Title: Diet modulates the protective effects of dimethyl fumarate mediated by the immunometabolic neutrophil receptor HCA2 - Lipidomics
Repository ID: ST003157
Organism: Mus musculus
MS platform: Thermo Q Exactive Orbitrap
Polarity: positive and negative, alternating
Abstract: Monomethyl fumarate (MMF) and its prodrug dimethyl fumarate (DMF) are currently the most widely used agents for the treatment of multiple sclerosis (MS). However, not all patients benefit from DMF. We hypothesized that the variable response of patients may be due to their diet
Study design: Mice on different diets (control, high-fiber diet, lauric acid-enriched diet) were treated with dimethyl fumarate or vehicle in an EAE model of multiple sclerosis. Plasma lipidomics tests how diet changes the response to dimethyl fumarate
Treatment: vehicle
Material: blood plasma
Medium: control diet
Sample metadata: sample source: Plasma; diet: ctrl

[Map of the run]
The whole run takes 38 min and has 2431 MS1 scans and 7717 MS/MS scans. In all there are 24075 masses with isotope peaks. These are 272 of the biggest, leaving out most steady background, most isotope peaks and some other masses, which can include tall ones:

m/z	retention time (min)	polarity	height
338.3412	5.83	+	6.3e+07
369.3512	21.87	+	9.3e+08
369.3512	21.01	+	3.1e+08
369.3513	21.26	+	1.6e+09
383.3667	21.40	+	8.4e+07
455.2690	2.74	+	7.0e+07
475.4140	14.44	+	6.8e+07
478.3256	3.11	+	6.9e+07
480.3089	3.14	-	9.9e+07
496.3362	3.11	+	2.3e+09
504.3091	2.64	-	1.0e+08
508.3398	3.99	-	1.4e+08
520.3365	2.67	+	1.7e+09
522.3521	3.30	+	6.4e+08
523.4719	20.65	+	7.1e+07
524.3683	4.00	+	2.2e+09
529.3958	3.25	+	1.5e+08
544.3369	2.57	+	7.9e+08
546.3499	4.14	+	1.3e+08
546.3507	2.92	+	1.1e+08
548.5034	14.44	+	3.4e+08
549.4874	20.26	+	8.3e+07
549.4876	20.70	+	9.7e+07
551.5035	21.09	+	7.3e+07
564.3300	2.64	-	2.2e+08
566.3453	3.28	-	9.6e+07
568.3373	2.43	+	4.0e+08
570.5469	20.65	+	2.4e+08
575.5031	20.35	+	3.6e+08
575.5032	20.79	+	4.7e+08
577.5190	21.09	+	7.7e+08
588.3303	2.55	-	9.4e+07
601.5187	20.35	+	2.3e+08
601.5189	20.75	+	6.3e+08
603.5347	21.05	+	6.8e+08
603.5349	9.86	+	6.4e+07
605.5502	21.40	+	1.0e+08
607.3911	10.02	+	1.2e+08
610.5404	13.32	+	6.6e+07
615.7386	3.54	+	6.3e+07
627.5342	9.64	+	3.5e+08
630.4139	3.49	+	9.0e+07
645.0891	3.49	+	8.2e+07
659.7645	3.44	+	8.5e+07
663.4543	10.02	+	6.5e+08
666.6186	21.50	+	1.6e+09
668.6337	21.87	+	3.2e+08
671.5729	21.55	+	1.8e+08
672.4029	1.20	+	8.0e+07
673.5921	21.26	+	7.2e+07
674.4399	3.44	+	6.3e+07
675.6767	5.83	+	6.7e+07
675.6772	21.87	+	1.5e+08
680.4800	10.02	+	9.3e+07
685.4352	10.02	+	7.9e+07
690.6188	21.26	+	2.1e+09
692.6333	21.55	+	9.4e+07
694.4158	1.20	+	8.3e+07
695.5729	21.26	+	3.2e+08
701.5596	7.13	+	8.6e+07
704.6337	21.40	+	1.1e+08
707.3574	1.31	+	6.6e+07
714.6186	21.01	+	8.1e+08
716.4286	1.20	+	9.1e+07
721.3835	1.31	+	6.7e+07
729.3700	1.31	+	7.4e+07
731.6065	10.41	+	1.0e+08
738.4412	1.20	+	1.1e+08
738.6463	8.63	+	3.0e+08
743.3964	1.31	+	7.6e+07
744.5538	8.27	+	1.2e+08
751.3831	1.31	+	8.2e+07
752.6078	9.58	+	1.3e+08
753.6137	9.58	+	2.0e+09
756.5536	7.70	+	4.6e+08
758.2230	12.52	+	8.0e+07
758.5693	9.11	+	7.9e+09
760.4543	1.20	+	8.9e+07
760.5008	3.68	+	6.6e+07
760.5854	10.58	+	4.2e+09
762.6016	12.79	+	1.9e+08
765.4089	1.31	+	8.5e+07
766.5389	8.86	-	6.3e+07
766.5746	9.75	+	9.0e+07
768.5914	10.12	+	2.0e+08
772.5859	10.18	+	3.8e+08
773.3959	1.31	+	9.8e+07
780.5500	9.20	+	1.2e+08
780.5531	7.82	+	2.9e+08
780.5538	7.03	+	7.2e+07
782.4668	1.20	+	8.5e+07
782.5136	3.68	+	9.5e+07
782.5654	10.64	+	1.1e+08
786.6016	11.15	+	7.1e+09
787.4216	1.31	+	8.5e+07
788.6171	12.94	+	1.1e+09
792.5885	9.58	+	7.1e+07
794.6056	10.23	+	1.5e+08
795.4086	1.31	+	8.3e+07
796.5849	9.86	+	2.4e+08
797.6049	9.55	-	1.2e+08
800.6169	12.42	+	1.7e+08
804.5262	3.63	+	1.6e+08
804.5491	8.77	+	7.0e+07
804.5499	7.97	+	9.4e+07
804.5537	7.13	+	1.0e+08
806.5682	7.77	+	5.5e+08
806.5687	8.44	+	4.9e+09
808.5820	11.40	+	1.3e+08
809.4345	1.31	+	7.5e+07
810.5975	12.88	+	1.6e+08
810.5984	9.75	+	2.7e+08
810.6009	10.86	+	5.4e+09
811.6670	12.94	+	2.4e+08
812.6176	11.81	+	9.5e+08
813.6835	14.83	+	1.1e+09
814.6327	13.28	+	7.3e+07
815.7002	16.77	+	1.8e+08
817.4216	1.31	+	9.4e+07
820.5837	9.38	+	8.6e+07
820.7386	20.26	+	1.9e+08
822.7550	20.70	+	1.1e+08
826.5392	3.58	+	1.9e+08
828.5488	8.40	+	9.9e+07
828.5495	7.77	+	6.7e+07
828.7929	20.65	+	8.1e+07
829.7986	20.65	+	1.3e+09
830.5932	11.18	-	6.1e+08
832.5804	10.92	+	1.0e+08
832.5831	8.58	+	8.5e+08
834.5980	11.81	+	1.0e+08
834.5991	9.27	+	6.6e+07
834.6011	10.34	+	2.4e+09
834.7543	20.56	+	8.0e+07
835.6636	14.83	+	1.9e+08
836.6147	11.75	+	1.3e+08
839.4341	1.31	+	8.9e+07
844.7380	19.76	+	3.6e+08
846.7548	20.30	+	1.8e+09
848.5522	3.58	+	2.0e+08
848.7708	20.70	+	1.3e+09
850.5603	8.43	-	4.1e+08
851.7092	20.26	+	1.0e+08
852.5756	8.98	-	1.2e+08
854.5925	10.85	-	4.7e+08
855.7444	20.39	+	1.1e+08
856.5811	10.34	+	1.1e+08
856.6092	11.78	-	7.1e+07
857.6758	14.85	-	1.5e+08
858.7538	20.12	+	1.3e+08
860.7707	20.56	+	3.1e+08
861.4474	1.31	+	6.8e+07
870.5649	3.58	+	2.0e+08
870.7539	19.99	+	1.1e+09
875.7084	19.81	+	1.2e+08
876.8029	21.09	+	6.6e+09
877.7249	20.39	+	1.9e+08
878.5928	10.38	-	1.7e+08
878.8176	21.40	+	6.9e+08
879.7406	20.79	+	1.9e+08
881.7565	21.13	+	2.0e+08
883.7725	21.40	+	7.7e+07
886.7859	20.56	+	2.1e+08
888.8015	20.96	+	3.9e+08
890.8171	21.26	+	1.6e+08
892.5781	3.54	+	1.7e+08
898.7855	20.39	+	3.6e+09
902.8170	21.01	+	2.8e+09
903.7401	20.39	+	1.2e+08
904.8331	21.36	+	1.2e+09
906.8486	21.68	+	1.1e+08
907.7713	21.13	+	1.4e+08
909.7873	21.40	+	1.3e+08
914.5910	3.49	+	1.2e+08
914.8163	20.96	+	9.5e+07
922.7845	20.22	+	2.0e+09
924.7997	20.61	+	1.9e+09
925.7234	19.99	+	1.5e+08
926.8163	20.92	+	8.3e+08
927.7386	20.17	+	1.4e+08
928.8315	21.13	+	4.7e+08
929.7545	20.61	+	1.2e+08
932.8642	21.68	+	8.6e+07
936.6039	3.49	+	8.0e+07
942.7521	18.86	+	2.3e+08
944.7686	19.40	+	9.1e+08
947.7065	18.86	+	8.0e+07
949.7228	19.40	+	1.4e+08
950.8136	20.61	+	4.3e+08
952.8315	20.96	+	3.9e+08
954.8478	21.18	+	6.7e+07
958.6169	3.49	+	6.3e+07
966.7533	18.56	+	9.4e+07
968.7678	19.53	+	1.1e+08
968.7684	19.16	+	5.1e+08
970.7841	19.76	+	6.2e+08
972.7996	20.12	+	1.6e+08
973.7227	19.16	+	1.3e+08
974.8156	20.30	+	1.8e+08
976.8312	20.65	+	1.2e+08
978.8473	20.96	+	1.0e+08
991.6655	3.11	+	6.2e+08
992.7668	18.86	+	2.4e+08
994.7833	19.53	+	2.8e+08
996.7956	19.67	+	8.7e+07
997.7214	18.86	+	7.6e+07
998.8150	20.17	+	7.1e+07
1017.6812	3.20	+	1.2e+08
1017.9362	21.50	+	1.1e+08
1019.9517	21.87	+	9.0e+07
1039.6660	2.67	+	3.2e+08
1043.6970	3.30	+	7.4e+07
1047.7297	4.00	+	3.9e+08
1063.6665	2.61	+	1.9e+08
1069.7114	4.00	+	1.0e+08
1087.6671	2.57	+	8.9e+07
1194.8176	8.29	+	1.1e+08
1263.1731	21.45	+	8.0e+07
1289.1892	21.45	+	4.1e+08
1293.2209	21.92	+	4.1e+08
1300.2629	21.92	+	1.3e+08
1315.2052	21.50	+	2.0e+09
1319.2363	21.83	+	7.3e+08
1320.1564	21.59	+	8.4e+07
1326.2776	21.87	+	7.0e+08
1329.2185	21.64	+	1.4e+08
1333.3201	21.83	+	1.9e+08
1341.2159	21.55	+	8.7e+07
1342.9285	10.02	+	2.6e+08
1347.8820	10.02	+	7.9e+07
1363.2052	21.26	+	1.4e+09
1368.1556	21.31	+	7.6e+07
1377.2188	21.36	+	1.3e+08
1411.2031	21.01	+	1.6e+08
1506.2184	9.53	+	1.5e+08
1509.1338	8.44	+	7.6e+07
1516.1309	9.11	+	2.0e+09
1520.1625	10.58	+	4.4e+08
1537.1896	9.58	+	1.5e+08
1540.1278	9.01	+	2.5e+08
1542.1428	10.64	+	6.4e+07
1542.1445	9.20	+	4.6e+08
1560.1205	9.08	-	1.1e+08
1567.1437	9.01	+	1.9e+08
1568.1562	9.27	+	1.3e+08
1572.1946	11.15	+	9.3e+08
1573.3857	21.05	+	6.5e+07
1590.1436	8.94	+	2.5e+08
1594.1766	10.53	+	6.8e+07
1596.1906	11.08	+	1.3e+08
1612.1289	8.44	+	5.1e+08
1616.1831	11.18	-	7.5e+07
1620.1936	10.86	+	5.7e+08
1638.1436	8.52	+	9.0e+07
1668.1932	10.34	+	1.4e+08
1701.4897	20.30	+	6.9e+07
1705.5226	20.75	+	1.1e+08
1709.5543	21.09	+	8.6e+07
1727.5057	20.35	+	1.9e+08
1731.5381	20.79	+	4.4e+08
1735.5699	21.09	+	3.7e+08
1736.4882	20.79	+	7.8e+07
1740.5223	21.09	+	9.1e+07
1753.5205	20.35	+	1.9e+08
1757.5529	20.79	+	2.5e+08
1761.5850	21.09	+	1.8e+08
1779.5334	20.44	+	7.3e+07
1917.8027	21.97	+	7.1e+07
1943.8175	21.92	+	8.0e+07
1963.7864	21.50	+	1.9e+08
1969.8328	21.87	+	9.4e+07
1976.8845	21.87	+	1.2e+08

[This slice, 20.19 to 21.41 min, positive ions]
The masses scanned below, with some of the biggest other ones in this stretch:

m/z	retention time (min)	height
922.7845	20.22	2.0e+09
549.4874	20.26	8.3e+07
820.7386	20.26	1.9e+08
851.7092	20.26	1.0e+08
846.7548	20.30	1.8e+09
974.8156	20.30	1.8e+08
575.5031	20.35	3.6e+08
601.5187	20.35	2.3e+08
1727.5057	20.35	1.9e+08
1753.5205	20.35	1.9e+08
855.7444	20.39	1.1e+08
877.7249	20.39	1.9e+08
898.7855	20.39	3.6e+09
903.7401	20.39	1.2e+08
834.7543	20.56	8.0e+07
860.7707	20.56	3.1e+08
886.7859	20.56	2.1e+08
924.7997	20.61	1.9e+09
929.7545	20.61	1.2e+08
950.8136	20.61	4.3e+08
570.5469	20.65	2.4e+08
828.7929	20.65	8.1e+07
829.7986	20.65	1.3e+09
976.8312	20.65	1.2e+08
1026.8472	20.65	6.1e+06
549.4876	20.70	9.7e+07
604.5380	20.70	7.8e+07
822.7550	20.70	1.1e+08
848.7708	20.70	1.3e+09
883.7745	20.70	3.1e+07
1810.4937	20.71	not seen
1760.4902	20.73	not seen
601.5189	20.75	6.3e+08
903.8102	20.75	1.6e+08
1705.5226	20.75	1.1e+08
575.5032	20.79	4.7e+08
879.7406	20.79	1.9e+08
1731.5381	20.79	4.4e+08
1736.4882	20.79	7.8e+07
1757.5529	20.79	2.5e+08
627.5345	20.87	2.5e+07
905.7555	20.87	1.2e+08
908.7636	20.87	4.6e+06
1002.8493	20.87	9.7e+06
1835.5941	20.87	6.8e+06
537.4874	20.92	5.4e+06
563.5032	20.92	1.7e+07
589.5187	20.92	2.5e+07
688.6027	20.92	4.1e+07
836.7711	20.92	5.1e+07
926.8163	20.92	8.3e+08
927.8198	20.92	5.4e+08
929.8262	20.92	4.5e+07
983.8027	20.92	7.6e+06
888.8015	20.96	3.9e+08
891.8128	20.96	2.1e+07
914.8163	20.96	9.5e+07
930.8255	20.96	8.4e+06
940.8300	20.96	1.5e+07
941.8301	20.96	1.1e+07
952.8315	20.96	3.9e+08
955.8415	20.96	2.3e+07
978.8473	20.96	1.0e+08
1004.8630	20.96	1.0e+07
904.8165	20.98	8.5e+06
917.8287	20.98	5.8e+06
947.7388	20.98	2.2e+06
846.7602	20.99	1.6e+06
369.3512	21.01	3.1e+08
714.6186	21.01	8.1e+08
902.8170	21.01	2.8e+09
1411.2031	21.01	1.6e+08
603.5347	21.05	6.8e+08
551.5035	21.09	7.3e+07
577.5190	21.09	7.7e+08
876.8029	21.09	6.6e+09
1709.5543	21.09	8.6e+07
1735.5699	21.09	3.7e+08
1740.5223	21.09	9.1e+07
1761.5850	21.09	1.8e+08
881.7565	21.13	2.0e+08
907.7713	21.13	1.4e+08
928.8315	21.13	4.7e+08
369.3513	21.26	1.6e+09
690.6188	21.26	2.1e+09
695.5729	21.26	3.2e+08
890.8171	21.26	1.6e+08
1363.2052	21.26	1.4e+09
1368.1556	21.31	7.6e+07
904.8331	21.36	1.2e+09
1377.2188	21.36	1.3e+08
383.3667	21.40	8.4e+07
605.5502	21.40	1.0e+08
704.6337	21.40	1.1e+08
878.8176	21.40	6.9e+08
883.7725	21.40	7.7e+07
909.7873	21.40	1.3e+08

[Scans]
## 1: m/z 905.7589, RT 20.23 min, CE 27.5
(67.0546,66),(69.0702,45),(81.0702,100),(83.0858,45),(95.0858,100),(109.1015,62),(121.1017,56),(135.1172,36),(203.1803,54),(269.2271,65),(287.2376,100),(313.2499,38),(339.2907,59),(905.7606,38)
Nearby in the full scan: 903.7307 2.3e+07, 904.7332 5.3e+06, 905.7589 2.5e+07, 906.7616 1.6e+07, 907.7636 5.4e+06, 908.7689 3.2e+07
Ion formula probably C59H101O6+.
Fragment ions:
67.0546 C5H7+
69.0702 C5H9+
81.0702 C6H9+
83.0858 C6H11+
95.0858 C7H11+
109.1015 C8H13+
121.1017 C9H13+
135.1172 C10H15+
203.1803 C15H23+
269.2271 C20H29+
287.2376 C20H31O+
339.2907 C21H39O3+
905.7606 C59H101O6+ (precursor)

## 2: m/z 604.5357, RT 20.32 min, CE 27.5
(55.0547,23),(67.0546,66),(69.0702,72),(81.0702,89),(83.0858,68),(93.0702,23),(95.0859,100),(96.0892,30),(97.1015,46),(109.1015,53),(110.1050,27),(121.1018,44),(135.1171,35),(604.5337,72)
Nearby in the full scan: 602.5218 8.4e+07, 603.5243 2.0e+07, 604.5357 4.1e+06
Ion formula probably C39H71O4+. What was isolated is the M+1 isotope of that ion.

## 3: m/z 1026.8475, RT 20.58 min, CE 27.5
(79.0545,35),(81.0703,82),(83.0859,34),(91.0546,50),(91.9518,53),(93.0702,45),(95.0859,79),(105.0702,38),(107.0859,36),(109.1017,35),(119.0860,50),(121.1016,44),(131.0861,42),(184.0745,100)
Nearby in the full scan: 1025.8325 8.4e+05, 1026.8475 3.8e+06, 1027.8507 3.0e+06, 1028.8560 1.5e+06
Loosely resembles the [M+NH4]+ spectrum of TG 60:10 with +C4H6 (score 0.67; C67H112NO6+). Low-mass fragments fit 131.0861 C10H11+, 121.1016 C9H13+, 119.0860 C9H11+, 109.1017 C8H13+, 107.0859 C8H11+, 105.0702 C8H9+, 95.0859 C7H11+, 93.0702 C7H9+, 91.0546 C7H7+, 83.0859 C6H11+, 81.0703 C6H9+, 79.0545 C6H7+. Commonly read as 91.0546 (benzyl or tropylium), though other structures fit.

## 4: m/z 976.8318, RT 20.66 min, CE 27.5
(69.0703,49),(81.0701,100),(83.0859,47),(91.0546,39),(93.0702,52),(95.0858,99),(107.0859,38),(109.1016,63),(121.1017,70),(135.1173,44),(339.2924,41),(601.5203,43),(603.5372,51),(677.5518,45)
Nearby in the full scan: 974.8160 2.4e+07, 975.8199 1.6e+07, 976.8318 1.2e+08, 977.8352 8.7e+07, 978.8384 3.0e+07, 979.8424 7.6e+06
Ion formula probably C63H108NO6+.

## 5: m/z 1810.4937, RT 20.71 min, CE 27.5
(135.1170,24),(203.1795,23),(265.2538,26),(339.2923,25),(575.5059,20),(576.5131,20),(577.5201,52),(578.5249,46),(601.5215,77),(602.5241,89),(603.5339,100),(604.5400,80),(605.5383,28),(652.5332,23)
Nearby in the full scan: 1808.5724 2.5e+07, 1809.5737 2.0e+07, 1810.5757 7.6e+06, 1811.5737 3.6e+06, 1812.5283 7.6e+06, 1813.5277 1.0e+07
Ion formula probably C118H201O12+. This ion alone may not settle the call. Some main peaks are unassigned, so the spectrum may be mixed.

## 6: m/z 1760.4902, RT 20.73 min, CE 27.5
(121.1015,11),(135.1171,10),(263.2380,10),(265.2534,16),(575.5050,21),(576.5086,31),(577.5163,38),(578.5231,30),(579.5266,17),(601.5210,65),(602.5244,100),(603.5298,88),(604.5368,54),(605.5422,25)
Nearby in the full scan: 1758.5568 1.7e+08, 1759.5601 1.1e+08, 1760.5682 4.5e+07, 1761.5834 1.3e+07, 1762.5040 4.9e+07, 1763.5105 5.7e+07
Ion formula C112H200NaO12+; adduct and structure open. This ion alone may not settle the call. Some main peaks are unassigned, so the spectrum may be mixed.

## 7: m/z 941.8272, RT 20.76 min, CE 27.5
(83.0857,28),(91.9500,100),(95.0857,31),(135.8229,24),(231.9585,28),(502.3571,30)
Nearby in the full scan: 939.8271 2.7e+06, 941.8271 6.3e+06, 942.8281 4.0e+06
Ion formula C59H109N2O6+; adduct and structure open. This ion alone may not settle the call. Some main peaks are unassigned, so the spectrum may be mixed.

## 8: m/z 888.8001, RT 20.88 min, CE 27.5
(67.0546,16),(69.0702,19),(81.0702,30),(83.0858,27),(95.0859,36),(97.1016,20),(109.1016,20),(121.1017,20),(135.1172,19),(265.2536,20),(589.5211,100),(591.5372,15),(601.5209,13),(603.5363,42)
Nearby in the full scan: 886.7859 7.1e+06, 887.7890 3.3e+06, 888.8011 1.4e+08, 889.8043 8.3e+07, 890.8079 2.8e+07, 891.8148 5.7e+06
Ion formula probably C56H104NO6+.

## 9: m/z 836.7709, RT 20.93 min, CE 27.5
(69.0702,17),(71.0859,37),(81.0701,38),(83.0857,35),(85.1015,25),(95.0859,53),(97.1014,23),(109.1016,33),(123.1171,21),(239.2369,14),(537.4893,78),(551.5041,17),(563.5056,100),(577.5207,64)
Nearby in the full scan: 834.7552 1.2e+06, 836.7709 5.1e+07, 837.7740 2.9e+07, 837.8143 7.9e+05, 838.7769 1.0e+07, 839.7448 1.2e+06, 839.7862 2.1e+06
Lipid: TG 49:1 (C52H98O6, [M+NH4]+). Only the total of carbons and double bonds is known.
Fragment ions:
69.0702 C5H9+
71.0859 C5H11+
81.0701 C6H9+
83.0857 C6H11+
85.1015 C6H13+
95.0859 C7H11+
97.1014 C7H13+
109.1016 C8H13+
123.1171 C9H15+
239.2369 C16H31O+
537.4893 C34H65O4+
551.5041 C35H67O4+
563.5056 C36H67O4+
577.5207 C37H69O4+

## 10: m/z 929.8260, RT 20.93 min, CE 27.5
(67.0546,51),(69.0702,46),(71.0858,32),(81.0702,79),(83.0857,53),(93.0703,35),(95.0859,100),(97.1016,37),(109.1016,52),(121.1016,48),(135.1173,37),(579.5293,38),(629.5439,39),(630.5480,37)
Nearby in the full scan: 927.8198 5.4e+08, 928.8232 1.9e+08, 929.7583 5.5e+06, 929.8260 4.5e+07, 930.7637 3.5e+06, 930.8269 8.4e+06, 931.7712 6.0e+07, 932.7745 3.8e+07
Ion formula C58H109N2O6+; adduct and structure open. This ion alone may not settle the call.
Fragment ions:
67.0546 C5H7+
69.0702 C5H9+
71.0858 C5H11+
81.0702 C6H9+
83.0857 C6H11+
93.0703 C7H9+
95.0859 C7H11+
97.1016 C7H13+
109.1016 C8H13+
121.1016 C9H13+
135.1173 C10H15+
629.5439 C36H73N2O6+
630.5480 C40H72NO4+

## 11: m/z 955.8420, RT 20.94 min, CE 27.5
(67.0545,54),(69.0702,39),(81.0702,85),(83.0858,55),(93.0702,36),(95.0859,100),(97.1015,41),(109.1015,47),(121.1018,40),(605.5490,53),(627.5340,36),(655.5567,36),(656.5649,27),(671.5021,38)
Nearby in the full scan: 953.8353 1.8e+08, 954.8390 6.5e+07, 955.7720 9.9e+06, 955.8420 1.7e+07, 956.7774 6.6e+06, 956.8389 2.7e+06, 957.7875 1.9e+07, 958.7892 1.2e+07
Ion formula C60H111N2O6+; adduct and structure open. This ion alone may not settle the call.
Fragment ions:
67.0545 C5H7+
69.0702 C5H9+
81.0702 C6H9+
83.0858 C6H11+
93.0702 C7H9+
95.0859 C7H11+
97.1015 C7H13+
109.1015 C8H13+
121.1018 C9H13+
656.5649 C42H74NO4+

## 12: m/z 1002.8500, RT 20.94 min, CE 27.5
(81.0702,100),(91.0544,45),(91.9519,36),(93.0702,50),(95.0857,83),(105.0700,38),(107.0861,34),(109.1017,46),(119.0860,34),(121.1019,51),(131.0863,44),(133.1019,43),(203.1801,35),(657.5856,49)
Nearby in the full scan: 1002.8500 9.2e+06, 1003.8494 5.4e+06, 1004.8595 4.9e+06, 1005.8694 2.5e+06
Ion C65H112NO6+, likely [M+NH4]+ of C65H108O6; structure open. Class: Glycerolipids.
Fragment ions:
81.0702 C6H9+
91.0544 C7H7+
93.0702 C7H9+
95.0857 C7H11+
105.0700 C8H9+
107.0861 C8H11+
109.1017 C8H13+
119.0860 C9H11+
121.1019 C9H13+
131.0863 C10H11+
133.1019 C10H13+
203.1801 C15H23+
657.5856 C43H77O4+

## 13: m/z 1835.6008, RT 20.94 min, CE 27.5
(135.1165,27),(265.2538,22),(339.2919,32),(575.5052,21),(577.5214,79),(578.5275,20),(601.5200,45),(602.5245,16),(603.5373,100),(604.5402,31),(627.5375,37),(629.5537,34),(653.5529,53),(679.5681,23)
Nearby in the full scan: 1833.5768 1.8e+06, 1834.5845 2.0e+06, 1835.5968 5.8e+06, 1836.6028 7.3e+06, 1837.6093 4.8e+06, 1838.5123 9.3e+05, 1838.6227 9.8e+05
Ion formula probably C118H212NO12+. This ion alone may not settle the call. Some main peaks are unassigned, so the spectrum may be mixed.

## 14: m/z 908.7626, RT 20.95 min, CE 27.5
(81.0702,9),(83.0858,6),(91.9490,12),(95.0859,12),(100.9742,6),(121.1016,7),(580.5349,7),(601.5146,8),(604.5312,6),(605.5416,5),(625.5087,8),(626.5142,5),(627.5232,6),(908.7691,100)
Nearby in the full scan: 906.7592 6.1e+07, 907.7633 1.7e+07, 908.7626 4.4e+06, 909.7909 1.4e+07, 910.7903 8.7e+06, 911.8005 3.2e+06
Ion formula C56H103NNaO6+; adduct and structure open. This ion alone may not settle the call.
Fragment ions:
81.0702 C6H9+
83.0858 C6H11+
95.0859 C7H11+
121.1016 C9H13+
580.5349 C36H70NO4+
601.5146 C37H70NaO4+
908.7691 C56H103NNaO6+ (precursor)

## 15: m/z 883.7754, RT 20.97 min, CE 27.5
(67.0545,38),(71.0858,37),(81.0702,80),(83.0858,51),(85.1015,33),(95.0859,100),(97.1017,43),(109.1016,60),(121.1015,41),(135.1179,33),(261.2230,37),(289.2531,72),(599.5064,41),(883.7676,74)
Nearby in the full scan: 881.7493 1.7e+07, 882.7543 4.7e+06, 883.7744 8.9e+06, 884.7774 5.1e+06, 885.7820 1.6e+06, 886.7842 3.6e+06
Low-mass fragments fit 135.1179 C10H15+, 121.1015 C9H13+, 109.1016 C8H13+, 97.1017 C7H13+, 95.0859 C7H11+, 85.1015 C6H13+, 83.0858 C6H11+, 81.0702 C6H9+, 71.0858 C5H11+, 67.0545 C5H7+.

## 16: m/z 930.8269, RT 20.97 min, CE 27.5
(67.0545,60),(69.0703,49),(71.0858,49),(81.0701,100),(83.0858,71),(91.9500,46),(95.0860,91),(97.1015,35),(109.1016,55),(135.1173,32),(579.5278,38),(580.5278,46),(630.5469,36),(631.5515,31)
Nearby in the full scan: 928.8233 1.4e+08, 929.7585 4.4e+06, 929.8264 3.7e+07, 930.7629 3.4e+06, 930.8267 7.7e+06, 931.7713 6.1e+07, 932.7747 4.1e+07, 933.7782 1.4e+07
Low-mass fragments fit 135.1173 C10H15+, 109.1016 C8H13+, 97.1015 C7H13+, 95.0860 C7H11+, 83.0858 C6H11+, 81.0701 C6H9+, 71.0858 C5H11+, 69.0703 C5H9+, 67.0545 C5H7+.

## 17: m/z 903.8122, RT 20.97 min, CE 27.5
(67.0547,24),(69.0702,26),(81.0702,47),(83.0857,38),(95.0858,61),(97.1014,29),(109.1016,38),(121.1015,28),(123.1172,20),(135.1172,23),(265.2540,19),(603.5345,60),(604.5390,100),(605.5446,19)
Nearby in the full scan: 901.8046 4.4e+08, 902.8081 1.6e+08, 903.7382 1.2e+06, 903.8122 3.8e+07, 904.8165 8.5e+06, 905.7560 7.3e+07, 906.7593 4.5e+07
Ion formula C56H107N2O6+; adduct and structure open. This ion alone may not settle the call.
Fragment ions:
67.0547 C5H7+
69.0702 C5H9+
81.0702 C6H9+
83.0857 C6H11+
95.0858 C7H11+
97.1014 C7H13+
109.1016 C8H13+
121.1015 C9H13+
123.1172 C9H15+
135.1172 C10H15+
265.2540 C18H33O+

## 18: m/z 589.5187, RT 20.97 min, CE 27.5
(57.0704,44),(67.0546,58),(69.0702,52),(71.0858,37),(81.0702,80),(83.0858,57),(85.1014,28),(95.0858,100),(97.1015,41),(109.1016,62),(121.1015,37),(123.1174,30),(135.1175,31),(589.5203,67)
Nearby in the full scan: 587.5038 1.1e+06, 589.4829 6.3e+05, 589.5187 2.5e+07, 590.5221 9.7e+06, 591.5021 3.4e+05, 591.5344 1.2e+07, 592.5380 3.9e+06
Ion formula C38H69O4+; adduct and structure open. Class: Glycerolipids.
Fragment ions:
57.0704 C4H9+
67.0546 C5H7+
69.0702 C5H9+
71.0858 C5H11+
81.0702 C6H9+
83.0858 C6H11+
85.1014 C6H13+
95.0858 C7H11+
97.1015 C7H13+
109.1016 C8H13+
121.1015 C9H13+
123.1174 C9H15+
135.1175 C10H15+
589.5203 C38H69O4+ (precursor)

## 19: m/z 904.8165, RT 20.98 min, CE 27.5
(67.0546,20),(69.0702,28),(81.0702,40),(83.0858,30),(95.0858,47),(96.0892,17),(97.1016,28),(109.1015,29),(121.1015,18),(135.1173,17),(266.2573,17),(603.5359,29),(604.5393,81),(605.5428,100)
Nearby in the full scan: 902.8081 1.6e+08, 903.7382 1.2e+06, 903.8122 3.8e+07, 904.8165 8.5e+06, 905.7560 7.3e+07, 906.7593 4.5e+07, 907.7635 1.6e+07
Ion formula probably C57H108NO6+. What was isolated is the M+2 isotope of that ion.

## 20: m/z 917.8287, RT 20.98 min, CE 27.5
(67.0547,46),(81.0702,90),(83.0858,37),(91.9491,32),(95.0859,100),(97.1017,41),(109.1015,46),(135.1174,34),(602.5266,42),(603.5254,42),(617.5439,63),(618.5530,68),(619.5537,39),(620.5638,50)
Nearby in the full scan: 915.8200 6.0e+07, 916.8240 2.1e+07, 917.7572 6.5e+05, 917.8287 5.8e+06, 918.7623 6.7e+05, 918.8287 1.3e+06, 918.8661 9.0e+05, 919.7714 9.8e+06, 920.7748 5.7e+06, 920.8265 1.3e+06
Low-mass fragments fit 135.1174 C10H15+, 109.1015 C8H13+, 97.1017 C7H13+, 95.0859 C7H11+, 83.0858 C6H11+, 81.0702 C6H9+, 67.0547 C5H7+.

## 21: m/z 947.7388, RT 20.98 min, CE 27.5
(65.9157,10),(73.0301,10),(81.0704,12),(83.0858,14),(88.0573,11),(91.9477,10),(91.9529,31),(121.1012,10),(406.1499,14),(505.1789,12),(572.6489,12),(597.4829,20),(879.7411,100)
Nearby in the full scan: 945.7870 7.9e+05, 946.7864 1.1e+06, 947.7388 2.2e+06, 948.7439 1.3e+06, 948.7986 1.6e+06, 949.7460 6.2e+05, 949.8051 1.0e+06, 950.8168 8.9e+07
Ion formula probably C59H104KO6+. This ion alone may not settle the call.

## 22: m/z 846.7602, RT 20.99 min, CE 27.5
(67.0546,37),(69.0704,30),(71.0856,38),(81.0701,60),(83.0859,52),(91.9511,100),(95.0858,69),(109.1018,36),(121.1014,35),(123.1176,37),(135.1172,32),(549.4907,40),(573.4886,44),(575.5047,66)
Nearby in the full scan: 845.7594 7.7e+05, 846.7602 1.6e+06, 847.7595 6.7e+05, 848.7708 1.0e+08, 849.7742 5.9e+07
Ion formula probably C53H100NO6+. A better scan would help confirm this.
Fragment ions:
67.0546 C5H7+
69.0704 C5H9+
71.0856 C5H11+
81.0701 C6H9+
83.0859 C6H11+
95.0858 C7H11+
109.1018 C8H13+
121.1014 C9H13+
123.1176 C9H15+
135.1172 C10H15+
549.4907 C35H65O4+
573.4886 C37H65O4+
575.5047 C37H67O4+

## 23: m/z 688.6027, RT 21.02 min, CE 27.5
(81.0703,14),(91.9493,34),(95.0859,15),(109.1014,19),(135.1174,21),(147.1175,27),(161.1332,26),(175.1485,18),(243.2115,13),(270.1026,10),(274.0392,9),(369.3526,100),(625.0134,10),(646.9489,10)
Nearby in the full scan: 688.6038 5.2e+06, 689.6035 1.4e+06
CE 20:5, C47H74O2, [M+NH4]+; cholesteryl ester by its class-specific fragments. The chain is known only by its carbons and double bonds.
Fragment ions:
81.0703 C6H9+
95.0859 C7H11+
109.1014 C8H13+
135.1174 C10H15+
147.1175 C11H15+
161.1332 C12H17+
175.1485 C13H19+
243.2115 C18H27+
369.3526 C27H45+

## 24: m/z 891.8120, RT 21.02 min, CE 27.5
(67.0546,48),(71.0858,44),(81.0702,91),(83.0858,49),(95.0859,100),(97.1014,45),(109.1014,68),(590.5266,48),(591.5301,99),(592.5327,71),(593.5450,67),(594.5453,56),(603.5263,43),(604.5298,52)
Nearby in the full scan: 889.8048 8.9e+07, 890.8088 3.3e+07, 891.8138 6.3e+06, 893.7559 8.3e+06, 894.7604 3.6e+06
Ion formula C56H108NO6+; adduct and structure open. Class: Glycerolipids. What was isolated is the M+1 isotope of that ion.

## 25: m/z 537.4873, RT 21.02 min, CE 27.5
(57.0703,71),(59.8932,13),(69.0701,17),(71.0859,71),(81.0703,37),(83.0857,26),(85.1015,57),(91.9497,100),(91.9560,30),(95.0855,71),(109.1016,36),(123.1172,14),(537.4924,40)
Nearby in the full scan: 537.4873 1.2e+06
Elutes with scan 9, whose fragments include this mass, so it may be a piece broken off in the ion source. Without that clue: Ion formula C34H65O4+; adduct and structure open. Class: Glycerolipids. A better scan would help confirm this.
Fragment ions:
57.0703 C4H9+
69.0701 C5H9+
71.0859 C5H11+
81.0703 C6H9+
83.0857 C6H11+
85.1015 C6H13+
95.0855 C7H11+
109.1016 C8H13+
123.1172 C9H15+
537.4924 C34H65O4+ (precursor)

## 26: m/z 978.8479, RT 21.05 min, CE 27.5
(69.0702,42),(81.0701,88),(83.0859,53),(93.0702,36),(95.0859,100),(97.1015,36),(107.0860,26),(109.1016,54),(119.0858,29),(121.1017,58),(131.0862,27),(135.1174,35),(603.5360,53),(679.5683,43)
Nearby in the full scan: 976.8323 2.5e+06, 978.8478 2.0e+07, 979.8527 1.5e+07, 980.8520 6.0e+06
Ion formula probably C63H110NO6+.

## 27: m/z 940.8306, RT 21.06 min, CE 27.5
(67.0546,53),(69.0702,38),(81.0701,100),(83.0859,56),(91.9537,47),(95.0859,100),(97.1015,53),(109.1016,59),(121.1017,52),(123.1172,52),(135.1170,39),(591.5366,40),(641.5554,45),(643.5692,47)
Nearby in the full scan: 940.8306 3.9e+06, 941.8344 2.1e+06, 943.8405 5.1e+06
Lipid: TG 57:5 (C60H106O6, [M+NH4]+).
Fragment ions:
67.0546 C5H7+
69.0702 C5H9+
81.0701 C6H9+
83.0859 C6H11+
95.0859 C7H11+
97.1015 C7H13+
109.1016 C8H13+
121.1017 C9H13+
123.1172 C9H15+
135.1170 C10H15+
591.5366 C38H71O4+
641.5554 C42H73O4+
643.5692 C42H75O4+

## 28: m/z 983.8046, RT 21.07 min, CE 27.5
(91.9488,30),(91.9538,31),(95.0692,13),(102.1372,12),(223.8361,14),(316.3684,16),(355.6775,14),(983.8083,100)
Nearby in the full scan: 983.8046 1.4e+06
Ion formula C63H108NaO6+; adduct and structure open. This ion alone may not settle the call. Some main peaks are unassigned, so the spectrum may be mixed.

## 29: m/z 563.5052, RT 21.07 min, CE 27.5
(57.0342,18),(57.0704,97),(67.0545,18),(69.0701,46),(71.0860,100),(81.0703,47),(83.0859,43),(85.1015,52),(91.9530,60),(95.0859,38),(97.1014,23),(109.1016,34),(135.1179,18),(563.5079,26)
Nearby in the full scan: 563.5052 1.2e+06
Ion formula probably C36H67O4+.
Fragment ions:
57.0342 C3H5O+
57.0704 C4H9+
67.0545 C5H7+
69.0701 C5H9+
71.0860 C5H11+
81.0703 C6H9+
83.0859 C6H11+
85.1015 C6H13+
95.0859 C7H11+
97.1014 C7H13+
109.1016 C8H13+
135.1179 C10H15+
563.5079 C36H67O4+ (precursor)

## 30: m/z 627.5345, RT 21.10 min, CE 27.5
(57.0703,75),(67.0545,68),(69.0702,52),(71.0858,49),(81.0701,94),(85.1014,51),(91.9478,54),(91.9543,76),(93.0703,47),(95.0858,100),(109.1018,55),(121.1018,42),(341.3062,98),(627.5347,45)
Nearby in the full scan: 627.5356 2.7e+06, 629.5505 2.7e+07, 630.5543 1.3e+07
Ion C41H71O4+, likely [M+H-H2O]+ of C41H72O5; structure open.
Fragment ions:
57.0703 C4H9+
67.0545 C5H7+
69.0702 C5H9+
71.0858 C5H11+
81.0701 C6H9+
85.1014 C6H13+
93.0703 C7H9+
95.0858 C7H11+
109.1018 C8H13+
121.1018 C9H13+
341.3062 C21H41O3+
627.5347 C41H71O4+ (precursor)

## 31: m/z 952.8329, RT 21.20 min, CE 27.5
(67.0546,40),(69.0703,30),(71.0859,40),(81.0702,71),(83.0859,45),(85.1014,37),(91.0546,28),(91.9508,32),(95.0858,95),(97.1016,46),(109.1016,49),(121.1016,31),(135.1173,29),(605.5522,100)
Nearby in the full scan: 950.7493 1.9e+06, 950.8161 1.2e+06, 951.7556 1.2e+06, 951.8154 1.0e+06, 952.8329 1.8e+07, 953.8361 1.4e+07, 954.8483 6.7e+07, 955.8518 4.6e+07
[M+NH4]+ of TG 58:6, C61H106O6 (rule-based lipid annotation). Only the total of carbons and double bonds is known.
Fragment ions:
67.0546 C5H7+
69.0703 C5H9+
71.0859 C5H11+
81.0702 C6H9+
83.0859 C6H11+
85.1014 C6H13+
91.0546 C7H7+
95.0858 C7H11+
97.1016 C7H13+
109.1016 C8H13+
121.1016 C9H13+
135.1173 C10H15+
605.5522 C39H73O4+

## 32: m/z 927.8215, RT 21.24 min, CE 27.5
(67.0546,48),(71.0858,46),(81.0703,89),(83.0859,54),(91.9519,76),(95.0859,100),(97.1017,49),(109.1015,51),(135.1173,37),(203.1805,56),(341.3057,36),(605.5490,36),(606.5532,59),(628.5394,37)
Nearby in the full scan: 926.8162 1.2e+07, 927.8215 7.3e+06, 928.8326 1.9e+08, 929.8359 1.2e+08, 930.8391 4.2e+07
Ion formula probably C59H108NO6+.

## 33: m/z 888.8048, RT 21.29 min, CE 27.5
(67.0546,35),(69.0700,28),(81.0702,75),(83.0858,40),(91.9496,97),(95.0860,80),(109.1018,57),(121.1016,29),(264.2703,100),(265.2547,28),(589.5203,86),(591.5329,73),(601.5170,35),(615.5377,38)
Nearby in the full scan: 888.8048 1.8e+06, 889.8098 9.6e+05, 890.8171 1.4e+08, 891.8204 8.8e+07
Ion formula C56H106NO6+; adduct and structure open. Class: Glycerolipids.
Fragment ions:
67.0546 C5H7+
69.0700 C5H9+
81.0702 C6H9+
83.0858 C6H11+
95.0860 C7H11+
109.1018 C8H13+
121.1016 C9H13+
264.2703 C18H34N+
265.2547 C18H33O+
589.5203 C38H69O4+
591.5329 C38H71O4+
601.5170 C39H69O4+
615.5377 C40H71O4+

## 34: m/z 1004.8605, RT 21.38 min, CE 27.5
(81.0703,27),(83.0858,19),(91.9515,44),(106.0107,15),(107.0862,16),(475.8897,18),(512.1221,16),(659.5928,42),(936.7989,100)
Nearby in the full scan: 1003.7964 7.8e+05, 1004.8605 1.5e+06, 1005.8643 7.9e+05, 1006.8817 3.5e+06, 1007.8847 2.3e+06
Ion formula C63H115NNaO6+; adduct and structure open. This ion alone may not settle the call.
Fragment ions:
81.0703 C6H9+
83.0858 C6H11+
107.0862 C8H11+
659.5928 C41H80NaO4+
936.7989 C58H107NNaO6+ (C5H8 lost)

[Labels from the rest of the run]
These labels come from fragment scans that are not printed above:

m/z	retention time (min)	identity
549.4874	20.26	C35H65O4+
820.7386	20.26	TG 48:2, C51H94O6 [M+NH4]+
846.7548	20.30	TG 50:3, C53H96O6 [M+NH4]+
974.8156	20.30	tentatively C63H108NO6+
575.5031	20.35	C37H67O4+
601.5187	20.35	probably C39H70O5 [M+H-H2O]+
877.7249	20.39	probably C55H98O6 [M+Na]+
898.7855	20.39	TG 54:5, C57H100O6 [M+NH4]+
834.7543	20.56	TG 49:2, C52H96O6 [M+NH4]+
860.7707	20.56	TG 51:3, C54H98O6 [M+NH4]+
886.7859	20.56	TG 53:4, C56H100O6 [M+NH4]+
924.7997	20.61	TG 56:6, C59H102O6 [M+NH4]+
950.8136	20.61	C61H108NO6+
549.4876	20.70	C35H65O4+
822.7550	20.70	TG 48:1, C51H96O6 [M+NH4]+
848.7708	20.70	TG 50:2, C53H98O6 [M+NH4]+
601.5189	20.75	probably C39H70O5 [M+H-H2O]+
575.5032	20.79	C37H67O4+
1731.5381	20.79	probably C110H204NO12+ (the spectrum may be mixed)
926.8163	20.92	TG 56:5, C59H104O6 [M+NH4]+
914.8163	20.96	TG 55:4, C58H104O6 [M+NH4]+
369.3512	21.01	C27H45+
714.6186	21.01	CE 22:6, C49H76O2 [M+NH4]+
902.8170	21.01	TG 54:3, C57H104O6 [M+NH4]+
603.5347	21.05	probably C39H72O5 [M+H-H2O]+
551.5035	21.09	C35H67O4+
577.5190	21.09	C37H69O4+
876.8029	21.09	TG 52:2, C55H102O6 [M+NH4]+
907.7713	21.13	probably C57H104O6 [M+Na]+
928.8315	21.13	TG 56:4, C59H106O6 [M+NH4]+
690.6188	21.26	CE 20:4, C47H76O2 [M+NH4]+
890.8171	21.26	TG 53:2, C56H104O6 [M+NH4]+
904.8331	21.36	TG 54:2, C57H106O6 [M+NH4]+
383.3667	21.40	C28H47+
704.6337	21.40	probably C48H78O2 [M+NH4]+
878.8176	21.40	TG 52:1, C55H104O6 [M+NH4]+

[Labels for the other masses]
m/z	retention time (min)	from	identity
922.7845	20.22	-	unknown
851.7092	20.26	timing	probably [M+Na]+ of the molecule that gives 846.7548 (TG 50:3)
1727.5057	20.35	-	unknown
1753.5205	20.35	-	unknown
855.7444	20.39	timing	probably [M+H]+ of the molecule that gives 877.7249 (C55H98O6)
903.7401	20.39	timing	probably [M+Na]+ of the molecule that gives 898.7855 (TG 54:5)
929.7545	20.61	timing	probably [M+Na]+ of the molecule that gives 924.7997 (TG 56:6)
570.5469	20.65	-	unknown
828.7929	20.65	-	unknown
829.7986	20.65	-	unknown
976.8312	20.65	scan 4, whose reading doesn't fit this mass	unknown
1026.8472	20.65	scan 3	unknown
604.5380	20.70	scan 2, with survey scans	probably an isotope peak of 603.5345
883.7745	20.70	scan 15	unknown
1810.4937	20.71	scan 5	tentatively C118H201O12+ (the spectrum may be mixed) (not in the survey scan, so doubtful)
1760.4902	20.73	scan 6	probably C112H200NaO12+ (the spectrum may be mixed) (not in the survey scan, so doubtful)
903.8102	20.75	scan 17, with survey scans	probably an isotope peak of 900.8011, and not the ion that its scan alone suggests
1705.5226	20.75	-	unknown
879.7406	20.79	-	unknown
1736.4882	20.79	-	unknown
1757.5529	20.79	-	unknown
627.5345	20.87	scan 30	probably C41H72O5 [M+H-H2O]+
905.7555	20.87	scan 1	tentatively C59H101O6+
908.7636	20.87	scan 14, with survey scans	probably an isotope peak of 905.7555, and not the ion that its scan alone suggests
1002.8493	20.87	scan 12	probably C65H108O6 [M+NH4]+
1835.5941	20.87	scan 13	tentatively C118H212NO12+ (the spectrum may be mixed)
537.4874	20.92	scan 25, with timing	C34H65O4+, probably an in-source fragment of the molecule that gives 836.7711 (TG 49:1)
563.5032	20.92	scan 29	tentatively C36H67O4+
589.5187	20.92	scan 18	C38H69O4+
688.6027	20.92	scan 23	CE 20:5, C47H74O2 [M+NH4]+
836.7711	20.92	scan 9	TG 49:1, C52H98O6 [M+NH4]+
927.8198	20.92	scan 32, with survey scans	probably an isotope peak of 926.8163
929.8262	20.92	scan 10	probably C58H109N2O6+
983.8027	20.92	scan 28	probably C63H108NaO6+ (the spectrum may be mixed)
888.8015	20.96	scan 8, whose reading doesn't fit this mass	unknown
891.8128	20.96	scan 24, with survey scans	probably an isotope peak of 888.8015
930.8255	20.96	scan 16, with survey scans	probably an isotope peak of 929.8262
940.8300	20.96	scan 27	TG 57:5, C60H106O6 [M+NH4]+
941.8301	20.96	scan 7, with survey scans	probably an isotope peak of 940.8300, and not the ion that its scan alone suggests
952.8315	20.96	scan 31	TG 58:6, C61H106O6 [M+NH4]+
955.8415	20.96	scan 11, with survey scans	probably an isotope peak of 952.8315, and not the ion that its scan alone suggests
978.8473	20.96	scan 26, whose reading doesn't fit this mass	unknown
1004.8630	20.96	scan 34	probably C63H115NNaO6+
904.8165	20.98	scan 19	perhaps an isotope peak of C57H108NO6+
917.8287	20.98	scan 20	unknown
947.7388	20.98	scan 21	tentatively C59H104KO6+
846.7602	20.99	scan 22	tentatively C53H100NO6+
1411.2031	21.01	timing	probably [2M+NH4]+ of the molecule that gives 714.6186 (CE 22:6)
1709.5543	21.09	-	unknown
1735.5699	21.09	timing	probably [2M+NH4]+ of the molecule that gives 876.8029 (TG 52:2)
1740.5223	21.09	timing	probably [2M+Na]+ of the molecule that gives 876.8029 (TG 52:2)
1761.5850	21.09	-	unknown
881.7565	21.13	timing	probably [M+Na]+ of the molecule that gives 876.8029 (TG 52:2)
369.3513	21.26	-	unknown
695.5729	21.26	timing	probably [M+Na]+ of the molecule that gives 690.6188 (CE 20:4)
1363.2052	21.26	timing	probably [2M+NH4]+ of the molecule that gives 690.6188 (CE 20:4)
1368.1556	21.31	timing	probably [2M+Na]+ of the molecule that gives 690.6188 (CE 20:4)
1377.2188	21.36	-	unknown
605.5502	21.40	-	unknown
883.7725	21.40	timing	probably [M+Na]+ of the molecule that gives 878.8176 (TG 52:1)
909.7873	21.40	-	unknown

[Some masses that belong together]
- At 20.30 min, 2 masses probably come from one molecule, TG 50:3 (C53H96O6): 846.7548 [M+NH4]+ and 851.7092 [M+Na]+.
- At 20.39 min, 2 masses probably come from one molecule, TG 54:5 (C57H100O6): 898.7855 [M+NH4]+ and 903.7401 [M+Na]+.
- At 20.39 min, 2 masses probably come from one molecule, C55H98O6: 877.7249 [M+Na]+ and 855.7444 [M+H]+.
- At 20.61 min, 2 masses probably come from one molecule, TG 56:6 (C59H102O6): 924.7997 [M+NH4]+ and 929.7545 [M+Na]+.
- At 20.92 min, 2 masses probably come from one molecule, TG 49:1 (C52H98O6): 836.7711 [M+NH4]+ and 537.4874 fragment.
- At 21.01 min, 2 masses probably come from one molecule, CE 22:6 (C49H76O2): 714.6186 [M+NH4]+ and 1411.2031 [2M+NH4]+.
- At 21.09 min, 4 masses probably come from one molecule, TG 52:2 (C55H102O6): 876.8029 [M+NH4]+, 881.7565 [M+Na]+, 1740.5223 [2M+Na]+ and 1735.5699 [2M+NH4]+.
- At 21.26 min, 4 masses probably come from one molecule, CE 20:4 (C47H76O2): 690.6188 [M+NH4]+, 695.5729 [M+Na]+, 1368.1556 [2M+Na]+ and 1363.2052 [2M+NH4]+.
- At 21.40 min, 2 masses probably come from one molecule, TG 52:1 (C55H104O6): 878.8176 [M+NH4]+ and 883.7725 [M+Na]+.